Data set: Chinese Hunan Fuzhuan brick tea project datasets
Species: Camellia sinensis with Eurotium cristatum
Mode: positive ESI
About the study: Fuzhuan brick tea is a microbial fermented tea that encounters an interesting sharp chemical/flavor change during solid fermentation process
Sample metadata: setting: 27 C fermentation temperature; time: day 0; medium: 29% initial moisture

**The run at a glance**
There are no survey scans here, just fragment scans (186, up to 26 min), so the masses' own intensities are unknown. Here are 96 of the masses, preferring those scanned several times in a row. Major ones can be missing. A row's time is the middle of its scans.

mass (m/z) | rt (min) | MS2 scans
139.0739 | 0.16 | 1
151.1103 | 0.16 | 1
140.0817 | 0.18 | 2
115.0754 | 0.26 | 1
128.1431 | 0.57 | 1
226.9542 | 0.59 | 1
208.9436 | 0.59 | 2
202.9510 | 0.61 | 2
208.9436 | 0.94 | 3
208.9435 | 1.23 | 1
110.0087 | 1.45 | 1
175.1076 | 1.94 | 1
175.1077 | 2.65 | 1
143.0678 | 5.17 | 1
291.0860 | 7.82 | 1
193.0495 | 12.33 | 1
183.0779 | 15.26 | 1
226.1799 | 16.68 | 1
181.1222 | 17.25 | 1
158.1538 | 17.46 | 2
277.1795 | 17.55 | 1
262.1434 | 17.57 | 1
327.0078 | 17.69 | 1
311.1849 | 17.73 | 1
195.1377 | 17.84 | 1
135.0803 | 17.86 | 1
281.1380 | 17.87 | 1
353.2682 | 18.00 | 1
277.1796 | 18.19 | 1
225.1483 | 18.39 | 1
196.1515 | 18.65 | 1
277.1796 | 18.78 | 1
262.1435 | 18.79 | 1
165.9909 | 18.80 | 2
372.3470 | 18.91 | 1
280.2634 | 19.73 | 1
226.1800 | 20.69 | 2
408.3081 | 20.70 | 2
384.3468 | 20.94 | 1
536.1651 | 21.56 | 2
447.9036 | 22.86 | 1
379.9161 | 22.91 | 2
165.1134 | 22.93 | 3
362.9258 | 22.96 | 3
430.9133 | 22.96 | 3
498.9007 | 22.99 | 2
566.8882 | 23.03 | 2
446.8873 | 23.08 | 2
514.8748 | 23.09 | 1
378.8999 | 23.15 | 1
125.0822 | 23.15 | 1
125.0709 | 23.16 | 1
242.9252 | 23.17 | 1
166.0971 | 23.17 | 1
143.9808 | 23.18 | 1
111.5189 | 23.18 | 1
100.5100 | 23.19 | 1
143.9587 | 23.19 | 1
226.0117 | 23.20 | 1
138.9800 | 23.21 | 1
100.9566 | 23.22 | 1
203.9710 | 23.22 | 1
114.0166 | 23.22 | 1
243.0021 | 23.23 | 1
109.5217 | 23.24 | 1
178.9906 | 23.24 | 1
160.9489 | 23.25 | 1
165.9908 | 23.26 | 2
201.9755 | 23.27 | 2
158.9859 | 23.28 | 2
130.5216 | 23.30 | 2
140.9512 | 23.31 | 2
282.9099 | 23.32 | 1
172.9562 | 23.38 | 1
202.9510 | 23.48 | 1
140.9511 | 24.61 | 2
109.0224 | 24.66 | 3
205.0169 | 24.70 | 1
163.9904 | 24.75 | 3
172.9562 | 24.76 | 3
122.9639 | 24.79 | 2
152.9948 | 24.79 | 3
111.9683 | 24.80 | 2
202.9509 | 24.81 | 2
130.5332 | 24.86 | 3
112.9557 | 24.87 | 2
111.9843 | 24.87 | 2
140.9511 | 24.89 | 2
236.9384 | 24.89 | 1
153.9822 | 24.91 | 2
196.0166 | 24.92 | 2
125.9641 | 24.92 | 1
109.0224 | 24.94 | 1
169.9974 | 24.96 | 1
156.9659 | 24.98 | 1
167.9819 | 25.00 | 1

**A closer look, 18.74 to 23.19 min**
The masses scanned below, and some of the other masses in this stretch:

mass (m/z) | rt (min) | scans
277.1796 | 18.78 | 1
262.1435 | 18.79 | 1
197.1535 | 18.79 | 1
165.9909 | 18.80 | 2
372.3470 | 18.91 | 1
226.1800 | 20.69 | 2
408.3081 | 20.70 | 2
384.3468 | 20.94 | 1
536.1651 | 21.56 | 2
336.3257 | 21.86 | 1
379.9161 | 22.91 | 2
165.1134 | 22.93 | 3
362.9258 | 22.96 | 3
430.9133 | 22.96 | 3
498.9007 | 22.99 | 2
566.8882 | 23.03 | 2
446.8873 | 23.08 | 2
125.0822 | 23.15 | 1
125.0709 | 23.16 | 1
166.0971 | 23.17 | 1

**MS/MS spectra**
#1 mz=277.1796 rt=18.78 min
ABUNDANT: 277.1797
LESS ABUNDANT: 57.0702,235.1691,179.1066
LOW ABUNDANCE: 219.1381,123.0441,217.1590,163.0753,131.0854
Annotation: The ion is C17H25O3+.
Fragment ions: 57.0702: C4H9+ | 123.0441: C7H7O2+ | 163.0753: C10H11O2+ | 179.1066: C11H15O2+ (C6H10O lost) | 217.1590: C15H21O+ (C2H4O2 lost) | 219.1381: C14H19O2+ (C3H6O lost) | 235.1691: C15H23O2+ (C2H2O lost) | 277.1797: precursor

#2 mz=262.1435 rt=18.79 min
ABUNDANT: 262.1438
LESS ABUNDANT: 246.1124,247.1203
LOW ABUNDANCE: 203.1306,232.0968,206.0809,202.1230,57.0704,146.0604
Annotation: C15H20NO3+; most likely C15H19NO3 as [M+H]+. No structure assigned. Likely class: Benzoxazoles.
Fragment ions: 57.0704: C4H9+ | 202.1230: C13H16NO+ (C2H4O2 lost) | 203.1306: C13H17NO+• | 206.0809: C11H12NO3+ (C4H8 lost) | 232.0968: C13H14NO3+ (C2H6 lost) | 246.1124: C14H16NO3+ (CH4 lost) | 247.1203: C14H17NO3+• | 262.1438: precursor

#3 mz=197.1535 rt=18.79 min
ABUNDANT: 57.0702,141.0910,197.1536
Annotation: The ion is C12H21O2+.
Fragment ions: 57.0702: C4H9+ | 141.0910: C8H13O2+ (C4H8 lost) | 197.1536: precursor

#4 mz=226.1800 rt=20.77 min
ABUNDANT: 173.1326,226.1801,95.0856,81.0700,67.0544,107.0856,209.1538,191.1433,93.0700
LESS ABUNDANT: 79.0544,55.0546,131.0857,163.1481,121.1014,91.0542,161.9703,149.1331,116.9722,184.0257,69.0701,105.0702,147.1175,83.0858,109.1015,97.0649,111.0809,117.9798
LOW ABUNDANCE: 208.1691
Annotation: The ion is C13H24NO2+.
Fragment ions: 55.0546: C4H7+ | 67.0544: C5H7+ | 69.0701: C5H9+ | 79.0544: C6H7+ | 81.0700: C6H9+ | 83.0858: C6H11+ | 91.0542: C7H7+ | 93.0700: C7H9+ | 95.0856: C7H11+ | 97.0649: C6H9O+ | 105.0702: C8H9+ | 107.0856: C8H11+ | 109.1015: C8H13+ | 111.0809: C7H11O+ | 121.1014: C9H13+ | 131.0857: C10H11+ | 147.1175: C11H15+ | 149.1331: C11H17+ (C2H7NO2 lost) | 163.1481: C12H19+ (CH5NO2 lost) | 173.1326: C13H17+ (2 H2O + NH3 lost) | 191.1433: C13H19O+ (H2O + NH3 lost) | 208.1691: C13H22NO+ (H2O lost) | 209.1538: C13H21O2+ (NH3 lost) | 226.1801: precursor

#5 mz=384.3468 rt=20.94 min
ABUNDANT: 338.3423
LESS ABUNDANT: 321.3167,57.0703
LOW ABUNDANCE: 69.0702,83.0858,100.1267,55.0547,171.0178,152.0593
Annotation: C23H46NO3+; most likely C23H45NO3 as [M+H]+. No structure assigned. Likely class: Fatty Acyls.
Fragment ions: 55.0547: C4H7+ | 57.0703: C4H9+ | 69.0702: C5H9+ | 83.0858: C6H11+ | 338.3423: C22H44NO+ (CH2O2 lost)

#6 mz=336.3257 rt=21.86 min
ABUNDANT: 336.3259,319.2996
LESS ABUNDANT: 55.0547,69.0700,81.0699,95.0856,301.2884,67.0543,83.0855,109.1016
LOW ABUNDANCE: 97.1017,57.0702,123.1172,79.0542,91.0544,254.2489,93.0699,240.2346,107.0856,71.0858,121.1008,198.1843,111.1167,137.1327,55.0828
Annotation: The ion is C22H42NO+.
Fragment ions: 55.0547: C4H7+ | 57.0702: C4H9+ | 67.0543: C5H7+ | 69.0700: C5H9+ | 79.0542: C6H7+ | 81.0699: C6H9+ | 83.0855: C6H11+ | 91.0544: C7H7+ | 95.0856: C7H11+ | 97.1017: C7H13+ | 109.1016: C8H13+ | 123.1172: C9H15+ | 301.2884: C22H37+ (H2O + NH3 lost) | 319.2996: C22H39O+ (NH3 lost) | 336.3259: precursor

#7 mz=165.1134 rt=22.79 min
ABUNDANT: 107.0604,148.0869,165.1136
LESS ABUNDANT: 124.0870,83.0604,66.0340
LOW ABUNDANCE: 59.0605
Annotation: The ion is C8H13N4+.
Fragment ions: 59.0605: C2H7N2+ | 66.0340: C4H4N+ (C4H9N3 lost) | 83.0604: C4H7N2+ (C4H6N2 lost) | 107.0604: C6H7N2+ (C2H6N2 lost) | 124.0870: C6H10N3+ (C2H3N lost) | 148.0869: C8H10N3+ (NH3 lost) | 165.1136: precursor

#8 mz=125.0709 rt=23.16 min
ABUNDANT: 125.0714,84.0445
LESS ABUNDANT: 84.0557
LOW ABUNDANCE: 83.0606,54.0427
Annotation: The ion is C6H9N2O+.
Fragment ions: 83.0606: C4H7N2+ (C2H2O lost) | 84.0445: C4H6NO+ (C2H3N lost) | 125.0714: precursor

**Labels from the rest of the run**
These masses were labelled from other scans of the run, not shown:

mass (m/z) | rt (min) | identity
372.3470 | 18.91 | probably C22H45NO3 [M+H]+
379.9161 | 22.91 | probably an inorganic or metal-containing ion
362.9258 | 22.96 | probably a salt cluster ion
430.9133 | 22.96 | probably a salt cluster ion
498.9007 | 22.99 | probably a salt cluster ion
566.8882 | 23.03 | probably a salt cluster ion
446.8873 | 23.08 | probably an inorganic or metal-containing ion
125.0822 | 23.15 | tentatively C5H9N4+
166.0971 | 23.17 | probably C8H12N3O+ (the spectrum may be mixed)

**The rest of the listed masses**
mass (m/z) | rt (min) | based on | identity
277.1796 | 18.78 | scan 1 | C17H25O3+
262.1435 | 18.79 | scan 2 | probably C15H19NO3 [M+H]+
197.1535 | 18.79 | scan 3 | C12H21O2+
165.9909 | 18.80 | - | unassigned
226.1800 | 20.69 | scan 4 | C13H24NO2+
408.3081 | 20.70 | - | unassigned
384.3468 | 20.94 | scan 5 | probably C23H45NO3 [M+H]+
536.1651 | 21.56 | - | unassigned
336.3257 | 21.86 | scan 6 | C22H42NO+
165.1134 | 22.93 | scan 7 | C8H13N4+
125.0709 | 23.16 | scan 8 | C6H9N2O+